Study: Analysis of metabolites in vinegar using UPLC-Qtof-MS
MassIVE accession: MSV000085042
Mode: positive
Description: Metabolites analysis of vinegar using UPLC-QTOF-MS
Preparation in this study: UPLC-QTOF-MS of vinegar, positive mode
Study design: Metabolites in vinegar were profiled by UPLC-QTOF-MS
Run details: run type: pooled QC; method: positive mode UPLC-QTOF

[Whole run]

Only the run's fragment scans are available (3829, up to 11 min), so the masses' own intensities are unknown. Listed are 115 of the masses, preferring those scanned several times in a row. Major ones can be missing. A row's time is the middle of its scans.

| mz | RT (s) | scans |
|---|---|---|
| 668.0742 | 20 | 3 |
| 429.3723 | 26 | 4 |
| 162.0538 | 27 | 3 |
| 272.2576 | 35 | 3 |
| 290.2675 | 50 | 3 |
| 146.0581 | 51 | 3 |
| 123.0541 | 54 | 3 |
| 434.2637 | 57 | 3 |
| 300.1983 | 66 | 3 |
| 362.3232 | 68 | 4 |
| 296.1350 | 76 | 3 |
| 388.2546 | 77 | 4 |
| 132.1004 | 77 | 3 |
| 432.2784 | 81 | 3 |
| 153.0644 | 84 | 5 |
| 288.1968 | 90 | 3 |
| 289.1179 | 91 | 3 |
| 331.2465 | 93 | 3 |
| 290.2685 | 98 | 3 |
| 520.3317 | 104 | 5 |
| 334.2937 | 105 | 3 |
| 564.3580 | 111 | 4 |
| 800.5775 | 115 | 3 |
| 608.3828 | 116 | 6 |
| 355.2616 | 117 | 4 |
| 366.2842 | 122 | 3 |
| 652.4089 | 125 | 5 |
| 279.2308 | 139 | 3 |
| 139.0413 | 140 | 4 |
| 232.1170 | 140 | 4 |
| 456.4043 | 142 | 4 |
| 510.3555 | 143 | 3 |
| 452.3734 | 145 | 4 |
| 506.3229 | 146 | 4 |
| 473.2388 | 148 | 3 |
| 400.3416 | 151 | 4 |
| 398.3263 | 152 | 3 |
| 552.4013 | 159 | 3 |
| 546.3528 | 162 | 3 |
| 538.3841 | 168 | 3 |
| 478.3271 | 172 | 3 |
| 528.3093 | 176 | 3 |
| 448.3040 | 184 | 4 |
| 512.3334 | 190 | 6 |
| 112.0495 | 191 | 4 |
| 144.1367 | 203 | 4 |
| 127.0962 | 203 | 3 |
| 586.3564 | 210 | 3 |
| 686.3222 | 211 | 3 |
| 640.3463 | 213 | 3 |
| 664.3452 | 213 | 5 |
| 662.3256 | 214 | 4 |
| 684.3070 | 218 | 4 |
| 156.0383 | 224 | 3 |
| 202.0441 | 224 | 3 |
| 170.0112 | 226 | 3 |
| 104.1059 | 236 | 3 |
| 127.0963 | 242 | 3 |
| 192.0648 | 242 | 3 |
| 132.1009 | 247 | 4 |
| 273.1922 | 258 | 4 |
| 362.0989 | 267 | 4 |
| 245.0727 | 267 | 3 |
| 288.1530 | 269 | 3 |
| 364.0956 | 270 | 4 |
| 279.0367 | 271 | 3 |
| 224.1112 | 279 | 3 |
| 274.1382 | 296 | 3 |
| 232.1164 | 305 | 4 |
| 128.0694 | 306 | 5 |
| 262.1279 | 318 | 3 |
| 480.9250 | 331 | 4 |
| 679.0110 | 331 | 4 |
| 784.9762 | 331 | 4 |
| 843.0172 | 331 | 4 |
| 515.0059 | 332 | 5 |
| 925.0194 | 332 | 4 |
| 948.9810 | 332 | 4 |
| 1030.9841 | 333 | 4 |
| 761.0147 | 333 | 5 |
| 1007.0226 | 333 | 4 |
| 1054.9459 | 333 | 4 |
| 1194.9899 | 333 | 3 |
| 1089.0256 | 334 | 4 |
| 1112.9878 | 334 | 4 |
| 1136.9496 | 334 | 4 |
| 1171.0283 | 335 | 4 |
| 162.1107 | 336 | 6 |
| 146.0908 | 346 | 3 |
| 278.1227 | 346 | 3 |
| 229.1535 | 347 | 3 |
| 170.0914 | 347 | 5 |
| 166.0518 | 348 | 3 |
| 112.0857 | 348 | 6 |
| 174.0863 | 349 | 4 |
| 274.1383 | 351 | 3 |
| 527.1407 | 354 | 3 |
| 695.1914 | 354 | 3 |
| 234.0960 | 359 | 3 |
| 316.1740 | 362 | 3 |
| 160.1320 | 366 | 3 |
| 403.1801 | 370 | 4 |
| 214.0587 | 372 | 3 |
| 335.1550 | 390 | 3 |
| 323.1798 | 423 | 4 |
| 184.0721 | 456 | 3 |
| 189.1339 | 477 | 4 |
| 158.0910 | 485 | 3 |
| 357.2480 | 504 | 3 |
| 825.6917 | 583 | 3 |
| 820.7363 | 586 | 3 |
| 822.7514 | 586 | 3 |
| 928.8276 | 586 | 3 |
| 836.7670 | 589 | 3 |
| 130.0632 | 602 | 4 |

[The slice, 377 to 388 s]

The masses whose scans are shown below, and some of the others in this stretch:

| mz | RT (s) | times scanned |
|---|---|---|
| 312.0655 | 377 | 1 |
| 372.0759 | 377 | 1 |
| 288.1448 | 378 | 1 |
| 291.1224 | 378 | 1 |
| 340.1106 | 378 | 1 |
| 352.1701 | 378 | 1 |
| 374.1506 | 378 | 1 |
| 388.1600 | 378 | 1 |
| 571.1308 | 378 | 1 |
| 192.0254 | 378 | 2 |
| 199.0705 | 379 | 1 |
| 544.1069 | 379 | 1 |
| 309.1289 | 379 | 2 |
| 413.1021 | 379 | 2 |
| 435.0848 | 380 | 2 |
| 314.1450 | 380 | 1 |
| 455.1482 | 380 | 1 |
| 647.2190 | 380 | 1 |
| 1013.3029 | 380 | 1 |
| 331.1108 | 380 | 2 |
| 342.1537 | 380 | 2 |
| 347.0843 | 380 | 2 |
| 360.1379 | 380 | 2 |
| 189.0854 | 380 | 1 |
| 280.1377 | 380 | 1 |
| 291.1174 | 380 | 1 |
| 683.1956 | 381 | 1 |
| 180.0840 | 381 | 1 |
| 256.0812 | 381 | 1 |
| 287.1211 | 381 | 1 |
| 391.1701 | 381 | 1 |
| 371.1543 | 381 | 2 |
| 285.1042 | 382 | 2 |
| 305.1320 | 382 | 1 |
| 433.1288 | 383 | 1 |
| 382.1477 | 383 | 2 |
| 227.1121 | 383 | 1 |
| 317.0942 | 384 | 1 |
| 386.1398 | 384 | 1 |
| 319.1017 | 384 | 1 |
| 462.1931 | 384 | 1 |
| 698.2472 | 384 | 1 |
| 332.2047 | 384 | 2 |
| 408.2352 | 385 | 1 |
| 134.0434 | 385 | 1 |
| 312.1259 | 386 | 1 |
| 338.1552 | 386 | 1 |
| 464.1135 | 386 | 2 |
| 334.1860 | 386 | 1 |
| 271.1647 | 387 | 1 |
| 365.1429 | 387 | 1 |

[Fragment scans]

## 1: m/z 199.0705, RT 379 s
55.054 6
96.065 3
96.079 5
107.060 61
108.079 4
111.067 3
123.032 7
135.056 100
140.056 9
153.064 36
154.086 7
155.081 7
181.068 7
Likely formula C8H10N2O4 ([M+H]+, ion C8H11N2O4+).
Peak formulas, by exact mass:
  55.054 C4H7+
  96.079 C6H10N+
  107.060 C6H7N2+
  108.079 C7H10N+
  135.056 C7H7N2O+
  153.064 C7H9N2O2+
  155.081 C7H11N2O2+

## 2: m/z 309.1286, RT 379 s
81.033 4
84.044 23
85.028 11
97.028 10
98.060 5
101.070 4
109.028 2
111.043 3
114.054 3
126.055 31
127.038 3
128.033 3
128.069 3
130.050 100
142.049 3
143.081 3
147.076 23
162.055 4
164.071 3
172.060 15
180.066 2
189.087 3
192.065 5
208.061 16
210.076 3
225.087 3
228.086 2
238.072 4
Likely formula C11H20N2O8 ([M+H]+, ion C11H21N2O8+). Class: Carboxylic acids and derivatives.
Candidates for C11H20N2O8 [M+H]+, with the chance of each:
  0.12 NC(=O)CCC(NCC1(O)OCC(O)C(O)C1O)C(=O)O
  0.10 NC(=O)CCC(NCC(=O)C(O)C(O)C(O)CO)C(=O)O
  0.09 NC(=O)CCC(NC(C=O)C(O)C(O)C(O)CO)C(=O)O (in silico)
  0.05 NC(=O)CCC(NC1OC(CO)C(O)C(O)C1O)C(=O)O
  0.64 none of these
Peak formulas, by exact mass:
  84.044 C4H6NO+
  85.028 C4H5O2+
  97.028 C5H5O2+
  98.060 C5H8NO+
  101.070 C4H9N2O+
  126.055 C6H8NO2+
  130.050 C5H8NO3+
  147.076 C5H11N2O3+
  172.060 C7H10NO4+
  192.065 C10H10NO3+
  208.061 C10H10NO4+

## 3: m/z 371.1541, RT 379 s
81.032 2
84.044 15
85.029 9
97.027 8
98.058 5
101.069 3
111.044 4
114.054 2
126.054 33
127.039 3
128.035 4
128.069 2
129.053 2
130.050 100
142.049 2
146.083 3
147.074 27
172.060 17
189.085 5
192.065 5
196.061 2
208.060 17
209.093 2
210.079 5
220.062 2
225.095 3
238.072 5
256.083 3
[M+H]+ of C15H22N4O7; probably O=C(O)CCCC(NCCC(=O)NC(Cc1cnc[nH]1)C(=O)O)C(=O)O or a near isomer. Class: Peptidomimetics. This scan alone may not settle the call.
Candidates for C15H22N4O7 [M+H]+, with the chance of each:
  0.15 O=C(O)CCCC(NCCC(=O)NC(Cc1cnc[nH]1)C(=O)O)C(=O)O
  0.85 none of these
Peak formulas, by exact mass:
  84.044 C4H6NO+
  85.029 C4H5O2+
  97.027 C5H5O2+
  126.054 C6H8NO2+
  130.050 C5H8NO3+
  147.074 C5H11N2O3+
  172.060 C7H10NO4+
  189.085 C7H13N2O4+
  192.065 C10H10NO3+
  208.060 C10H10NO4+

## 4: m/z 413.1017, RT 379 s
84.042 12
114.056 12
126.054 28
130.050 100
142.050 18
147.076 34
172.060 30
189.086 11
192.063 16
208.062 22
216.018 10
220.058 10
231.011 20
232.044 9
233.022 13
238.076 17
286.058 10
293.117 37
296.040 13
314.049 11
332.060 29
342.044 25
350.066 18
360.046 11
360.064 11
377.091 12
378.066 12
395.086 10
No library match. No formula scored well. Neutral losses: H2O + NH3 to 378.066. Low-mass fragments fit 114.056 C5H8NO2+.

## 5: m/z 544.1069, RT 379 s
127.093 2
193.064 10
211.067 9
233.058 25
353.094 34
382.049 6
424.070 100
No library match. Formula candidates: C22H26NO13S+ 0.09.

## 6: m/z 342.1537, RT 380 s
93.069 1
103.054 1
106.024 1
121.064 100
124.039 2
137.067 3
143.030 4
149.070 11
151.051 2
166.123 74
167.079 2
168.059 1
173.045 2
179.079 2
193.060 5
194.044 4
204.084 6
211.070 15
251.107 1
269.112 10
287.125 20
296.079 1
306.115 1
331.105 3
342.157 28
Likely formula C16H23NO7 ([M+H]+, ion C16H24NO7+). Class: Organooxygen compounds.
Peak formulas, by exact mass:
  121.064 C8H9O+
  166.123 C10H16NO+
  204.084 C8H14NO5+

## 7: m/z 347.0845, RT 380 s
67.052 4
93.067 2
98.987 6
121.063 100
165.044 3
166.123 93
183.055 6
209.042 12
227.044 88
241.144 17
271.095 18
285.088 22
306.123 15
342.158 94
Elutes with scan 2, and together they fit one molecule, C11H20N2O8, as [M+H]+ there and [M+K]+ here. The ion is then C11H20KN2O8+.
Peak formulas, by exact mass:
  121.063 C8H9O+
  166.123 C10H16NO+
  227.044 C7H12KN2O4+

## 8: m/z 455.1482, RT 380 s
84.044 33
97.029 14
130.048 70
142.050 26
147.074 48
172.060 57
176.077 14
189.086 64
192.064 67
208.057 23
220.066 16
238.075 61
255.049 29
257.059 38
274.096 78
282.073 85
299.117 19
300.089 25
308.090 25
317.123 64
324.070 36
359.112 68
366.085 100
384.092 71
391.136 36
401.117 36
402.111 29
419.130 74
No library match. No formula scored well. Neutral losses: 2 H2O to 419.130, 3 H2O to 401.117, CH2O2 + H2O to 391.136.

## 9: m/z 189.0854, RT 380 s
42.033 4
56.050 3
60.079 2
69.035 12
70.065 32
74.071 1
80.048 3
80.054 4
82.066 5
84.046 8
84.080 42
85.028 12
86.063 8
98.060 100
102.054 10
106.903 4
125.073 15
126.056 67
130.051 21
The ion is C7H13N2O4+.
Peak formulas, by exact mass:
  70.065 C4H8N+
  82.066 C5H8N+
  84.046 C4H6NO+
  84.080 C5H10N+
  85.028 C4H5O2+
  98.060 C5H8NO+
  102.054 C4H8NO2+
  126.056 C6H8NO2+

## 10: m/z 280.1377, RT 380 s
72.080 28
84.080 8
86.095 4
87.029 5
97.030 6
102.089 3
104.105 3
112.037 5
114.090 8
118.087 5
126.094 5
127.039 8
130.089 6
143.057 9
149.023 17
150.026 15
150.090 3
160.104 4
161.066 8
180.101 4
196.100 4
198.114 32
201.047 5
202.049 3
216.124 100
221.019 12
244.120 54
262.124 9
Likely formula C11H21NO7 ([M+H]+, ion C11H22NO7+). Class: Carboxylic acids and derivatives.
Candidates for C11H21NO7 [M+H]+, with the chance of each:
  0.22 CC(C)C(NCC(=O)C(O)C(O)C(O)CO)C(=O)O
  0.20 N-(1-Deoxy-1-fructosyl)valine, CC(C)C(NCC1(O)OC(CO)C(O)C1O)C(=O)O
  0.19 N-(1-deoxy-fructopyranos-1-yl)-valine betaine, CC(C)C(NCC1(O)OCC(O)C(O)C1O)C(=O)O
  0.08 CC(C)C(NC(C=O)C(O)C(O)C(O)CO)C(=O)O
  0.31 none of these
Peak formulas, by exact mass:
  72.080 C4H10N+
  84.080 C5H10N+
  97.030 C5H5O2+
  114.090 C6H12NO+
  118.087 C5H12NO2+
  127.039 C6H7O3+
  149.023 C8H5O3+
  216.124 C10H18NO4+
  244.120 C11H18NO5+
  262.124 C11H20NO6+

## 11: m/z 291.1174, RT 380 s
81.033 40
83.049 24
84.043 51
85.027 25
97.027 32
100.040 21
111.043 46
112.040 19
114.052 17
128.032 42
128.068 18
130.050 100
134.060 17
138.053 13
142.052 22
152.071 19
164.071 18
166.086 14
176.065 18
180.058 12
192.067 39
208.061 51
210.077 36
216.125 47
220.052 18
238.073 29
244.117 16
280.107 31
The ion is C11H19N2O7+. Class: Carboxylic acids and derivatives.
Candidates, with the chance of each:
  0.23 Chrysopine, NC(=O)CCC1NCC2(OCC(O)C(O)C2O)OC1=O as [M+H]+
  0.22 NC(=O)CCC(NCC(=O)C(O)C(O)C(O)CO)C(=O)O as [M+H-H2O]+
  0.55 none of these
Peak formulas, by exact mass:
  81.033 C5H5O+
  83.049 C5H7O+
  84.043 C4H6NO+
  85.027 C4H5O2+
  97.027 C5H5O2+
  100.040 C4H6NO2+
  111.043 C6H7O2+
  112.040 C5H6NO2+
  128.032 C5H6NO3+
  128.068 C6H10NO2+
  130.050 C5H8NO3+
  134.060 C8H8NO+
  138.053 C7H8NO2+
  152.071 C8H10NO2+
  164.071 C9H10NO2+
  166.086 C9H12NO2+
  192.067 C10H10NO3+
  208.061 C10H10NO4+
  210.077 C10H12NO4+

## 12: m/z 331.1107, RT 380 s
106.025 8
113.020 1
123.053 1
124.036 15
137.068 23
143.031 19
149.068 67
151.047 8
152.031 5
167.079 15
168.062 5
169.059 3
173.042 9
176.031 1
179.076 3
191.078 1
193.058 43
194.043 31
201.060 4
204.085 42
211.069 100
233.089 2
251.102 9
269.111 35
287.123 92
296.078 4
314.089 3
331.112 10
Comes out with scan 2, and the two masses fit one molecule, C11H20N2O8, as [M+H]+ there and [M+Na]+ here. So this ion is probably C11H20N2NaO8+.
Candidates for C11H20N2O8 [M+Na]+, with the chance of each:
  0.18 NC(=O)CCC(NC(C=O)C(O)C(O)C(O)CO)C(=O)O (in silico)
  0.82 none of these
Peak formulas, by exact mass:
  106.025 C4H5NNaO+
  124.036 C4H7NNaO2+
  137.068 C5H10N2NaO+
  149.068 C6H10N2NaO+
  151.047 C5H8N2NaO2+
  152.031 C5H7NNaO3+
  167.079 C6H12N2NaO2+
  168.062 C6H11NNaO3+
  201.060 C5H13O8+
  251.102 C10H16N2NaO4+
  269.111 C10H18N2NaO5+
  287.123 C10H20N2NaO6+
  331.112 precursor

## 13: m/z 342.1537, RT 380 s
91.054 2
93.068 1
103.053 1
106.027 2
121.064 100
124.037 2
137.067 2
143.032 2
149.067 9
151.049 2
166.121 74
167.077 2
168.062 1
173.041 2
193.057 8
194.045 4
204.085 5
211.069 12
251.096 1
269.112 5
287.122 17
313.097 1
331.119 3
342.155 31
Likely formula C16H23NO7 ([M+H]+, ion C16H24NO7+). Class: Organooxygen compounds.
Peak formulas, by exact mass:
  121.064 C8H9O+
  166.121 C10H16NO+
  204.085 C8H14NO5+
  342.155 precursor

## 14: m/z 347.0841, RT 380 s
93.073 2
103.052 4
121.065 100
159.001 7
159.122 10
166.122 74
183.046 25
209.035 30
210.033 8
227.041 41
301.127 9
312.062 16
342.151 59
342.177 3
Comes out with scan 2, and together they fit one molecule, C11H20N2O8, as [M+H]+ there and [M+K]+ here. So this ion is probably C11H20KN2O8+.
Peak formulas, by exact mass:
  121.065 C8H9O+
  159.001 C4H3N2O5+
  166.122 C10H16NO+
  227.041 C7H12KN2O4+

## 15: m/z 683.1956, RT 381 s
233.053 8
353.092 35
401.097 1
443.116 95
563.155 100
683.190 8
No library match. Formula candidates: C38H32N2NaO9+ 0.23.

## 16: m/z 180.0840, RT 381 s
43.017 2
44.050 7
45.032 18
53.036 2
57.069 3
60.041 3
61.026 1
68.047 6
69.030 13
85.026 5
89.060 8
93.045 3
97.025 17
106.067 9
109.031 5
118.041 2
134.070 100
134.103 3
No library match. No formula scored well. Low-mass fragments fit 45.032 C2H5O+, 44.050 C2H6N+.

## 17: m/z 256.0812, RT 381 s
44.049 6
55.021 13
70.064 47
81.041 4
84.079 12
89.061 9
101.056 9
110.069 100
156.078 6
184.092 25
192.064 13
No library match. No formula scored well. Neutral losses: CH2O2 + H2O to 192.064. Low-mass fragments fit 89.061 C4H9O2+, 84.079 C5H10N+, 70.064 C4H8N+, 44.049 C2H6N+. Often a marker: 70.064 (proline immonium); isomers are possible.

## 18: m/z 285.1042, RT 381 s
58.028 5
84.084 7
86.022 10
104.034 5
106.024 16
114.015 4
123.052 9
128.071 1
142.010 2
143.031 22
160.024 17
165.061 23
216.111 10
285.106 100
Tentatively CC(=O)NC1OC(CO)C(O)C(O)C1NC(C)=O (C10H18N2O6, [M+Na]+).
Candidates for C10H18N2O6 [M+Na]+, with the chance of each:
  0.57 CC(=O)NC1OC(CO)C(O)C(O)C1NC(C)=O
  0.43 none of these
Peak formulas, by exact mass:
  58.028 C2H4NO+
  104.034 C3H6NO3+
  114.015 C2H5NNaO3+
  123.052 C4H8N2NaO+
  128.071 C6H10NO2+
  142.010 C3H5NNaO4+
  160.024 C5H6NO5+
  165.061 C6H10N2NaO2+
  285.106 precursor

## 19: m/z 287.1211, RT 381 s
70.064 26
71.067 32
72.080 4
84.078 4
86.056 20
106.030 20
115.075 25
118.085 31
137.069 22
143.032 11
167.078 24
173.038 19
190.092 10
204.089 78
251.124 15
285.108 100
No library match. No formula scored well. Low-mass fragments fit 118.085 C5H12NO2+, 70.064 C4H8N+. Often a marker: 70.064 (proline immonium); isomers are possible.

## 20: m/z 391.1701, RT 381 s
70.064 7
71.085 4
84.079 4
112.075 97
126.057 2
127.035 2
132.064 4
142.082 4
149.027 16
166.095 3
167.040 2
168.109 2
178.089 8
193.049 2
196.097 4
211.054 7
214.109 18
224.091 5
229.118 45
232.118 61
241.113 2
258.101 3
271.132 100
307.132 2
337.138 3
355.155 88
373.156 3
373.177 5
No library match. No formula scored well. Neutral losses: C6H10O5 to 229.118. Low-mass fragments fit 70.064 C4H8N+.

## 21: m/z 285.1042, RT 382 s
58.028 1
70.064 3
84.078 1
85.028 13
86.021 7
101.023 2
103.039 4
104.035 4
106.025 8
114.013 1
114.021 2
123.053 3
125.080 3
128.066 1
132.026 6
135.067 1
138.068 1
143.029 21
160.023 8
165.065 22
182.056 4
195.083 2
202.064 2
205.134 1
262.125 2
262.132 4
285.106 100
Likely formula C10H18N2O6 ([M+Na]+, ion C10H18N2NaO6+). Class: Organooxygen compounds.
Candidates for C10H18N2O6 [M+Na]+, with the chance of each:
  0.39 CC(=O)NC1OC(CO)C(O)C(O)C1NC(C)=O
  0.61 none of these
Peak formulas, by exact mass:
  70.064 C4H8N+
  85.028 C4H5O2+
  101.023 C4H5O3+
  103.039 C4H7O3+
  104.035 C3H6NO3+
  106.025 C4H5NNaO+
  123.053 C4H8N2NaO+
  128.066 C4H11NNaO2+
  132.026 C2H7NNaO4+
  160.023 C5H6NO5+
  165.065 C8H9N2O2+
  195.083 C7H15O6+
  285.106 precursor

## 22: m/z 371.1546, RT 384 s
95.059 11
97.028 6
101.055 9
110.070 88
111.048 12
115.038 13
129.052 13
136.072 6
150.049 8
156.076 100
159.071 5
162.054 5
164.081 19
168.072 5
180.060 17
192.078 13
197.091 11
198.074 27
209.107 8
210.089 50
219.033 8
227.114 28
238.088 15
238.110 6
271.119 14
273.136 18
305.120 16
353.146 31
[M+H]+ of C15H22N4O7; probably O=C(O)CCCC(NCCC(=O)NC(Cc1cnc[nH]1)C(=O)O)C(=O)O or a near isomer. Class: Peptidomimetics.
Candidates for C15H22N4O7 [M+H]+, with the chance of each:
  0.17 O=C(O)CCCC(NCCC(=O)NC(Cc1cnc[nH]1)C(=O)O)C(=O)O
  0.03 O=C(O)CCN(CCC(=O)O)CCC(=O)NC(Cc1cnc[nH]1)C(=O)O (in silico)
  0.80 none of these
Peak formulas, by exact mass:
  95.059 C5H7N2+
  97.028 C5H5O2+
  110.070 C5H8N3+
  115.038 C5H7O3+
  150.049 C3H8N3O4+
  156.076 C6H10N3O2+
  162.054 C9H8NO2+
  164.081 C8H10N3O+
  180.060 C4H10N3O5+
  192.078 C14H10N+
  197.091 C9H13N2O3+
  198.074 C9H12NO4+
  209.107 C14H13N2+
  219.033 C5H7N4O6+
  273.136 C14H17N4O2+
  353.146 C15H21N4O6+

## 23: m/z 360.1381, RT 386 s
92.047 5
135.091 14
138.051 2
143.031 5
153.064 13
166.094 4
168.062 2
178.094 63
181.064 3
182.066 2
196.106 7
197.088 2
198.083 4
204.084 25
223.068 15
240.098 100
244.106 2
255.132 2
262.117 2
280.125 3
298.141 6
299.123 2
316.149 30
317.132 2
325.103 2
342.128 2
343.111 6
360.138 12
Likely formula C12H23N3O8 ([M+Na]+, ion C12H23N3NaO8+). Class: Carboxylic acids and derivatives.
Candidates for C12H23N3O8 [M+Na]+, with the chance of each:
  0.14 NC(=O)NCCCC(NC1OC(CO)C(O)C(O)C1O)C(=O)O
  0.13 NC(=O)NCCCC(NC(C=O)C(O)C(O)C(O)CO)C(=O)O (in silico)
  0.73 none of these
Peak formulas, by exact mass:
  143.031 C4H8NaO4+
  166.094 C6H13N3NaO+
  178.094 C7H13N3NaO+
  240.098 C10H14N3O4+
  316.149 C11H23N3NaO6+
  343.111 C12H20N2NaO8+
  360.138 precursor

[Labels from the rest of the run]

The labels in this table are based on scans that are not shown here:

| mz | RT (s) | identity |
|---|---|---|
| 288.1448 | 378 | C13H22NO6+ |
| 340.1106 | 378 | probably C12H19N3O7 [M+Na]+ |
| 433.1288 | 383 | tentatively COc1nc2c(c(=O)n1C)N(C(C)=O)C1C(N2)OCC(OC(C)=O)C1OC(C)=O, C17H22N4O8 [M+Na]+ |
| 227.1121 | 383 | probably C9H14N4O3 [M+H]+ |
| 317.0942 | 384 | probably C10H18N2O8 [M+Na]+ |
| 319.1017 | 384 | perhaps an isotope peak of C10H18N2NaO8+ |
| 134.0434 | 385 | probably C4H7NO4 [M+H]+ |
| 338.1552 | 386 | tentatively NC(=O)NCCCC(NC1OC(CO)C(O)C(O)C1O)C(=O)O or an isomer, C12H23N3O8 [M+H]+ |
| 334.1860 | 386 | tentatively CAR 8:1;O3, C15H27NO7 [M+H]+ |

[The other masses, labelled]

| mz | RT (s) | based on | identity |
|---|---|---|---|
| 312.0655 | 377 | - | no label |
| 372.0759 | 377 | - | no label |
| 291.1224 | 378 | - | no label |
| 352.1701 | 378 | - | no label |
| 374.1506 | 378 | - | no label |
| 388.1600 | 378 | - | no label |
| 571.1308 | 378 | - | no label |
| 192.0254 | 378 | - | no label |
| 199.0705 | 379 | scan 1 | probably C8H10N2O4 [M+H]+ |
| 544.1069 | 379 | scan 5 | no label |
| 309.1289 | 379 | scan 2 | probably C11H20N2O8 [M+H]+ |
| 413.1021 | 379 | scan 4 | no label |
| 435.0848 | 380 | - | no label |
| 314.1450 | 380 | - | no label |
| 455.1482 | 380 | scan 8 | no label |
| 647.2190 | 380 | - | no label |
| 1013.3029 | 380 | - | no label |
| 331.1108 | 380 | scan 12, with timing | probably [M+Na]+ of the molecule that gives 309.1289 (C11H20N2O8) |
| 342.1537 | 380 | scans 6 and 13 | probably C16H23NO7 [M+H]+ |
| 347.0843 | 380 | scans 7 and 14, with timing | probably [M+K]+ of the molecule that gives 309.1289 (C11H20N2O8) |
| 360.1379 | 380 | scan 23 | probably C12H23N3O8 [M+Na]+ |
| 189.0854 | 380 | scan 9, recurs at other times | C7H13N2O4+ (perhaps background, or a peak's tail) |
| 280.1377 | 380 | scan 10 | probably C11H21NO7 [M+H]+ |
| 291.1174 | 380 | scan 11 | C11H19N2O7+ |
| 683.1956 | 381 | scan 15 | no label |
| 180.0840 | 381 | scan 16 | no label |
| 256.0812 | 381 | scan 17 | no label |
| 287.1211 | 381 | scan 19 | no label |
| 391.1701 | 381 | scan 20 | no label |
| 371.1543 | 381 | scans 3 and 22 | likely O=C(O)CCCC(NCCC(=O)NC(Cc1cnc[nH]1)C(=O)O)C(=O)O or an isomer, C15H22N4O7 [M+H]+ |
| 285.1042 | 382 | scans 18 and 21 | tentatively CC(=O)NC1OC(CO)C(O)C(O)C1NC(C)=O, C10H18N2O6 [M+Na]+ |
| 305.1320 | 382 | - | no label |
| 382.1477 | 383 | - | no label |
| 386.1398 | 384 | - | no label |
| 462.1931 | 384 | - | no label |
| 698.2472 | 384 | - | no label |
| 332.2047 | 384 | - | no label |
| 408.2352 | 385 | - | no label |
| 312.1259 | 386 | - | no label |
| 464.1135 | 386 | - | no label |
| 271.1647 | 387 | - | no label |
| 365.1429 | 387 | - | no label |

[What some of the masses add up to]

- At 379 s, 3 masses probably come from one molecule, C11H20N2O8: 309.1289 [M+H]+, 331.1108 [M+Na]+ and 347.0843 [M+K]+.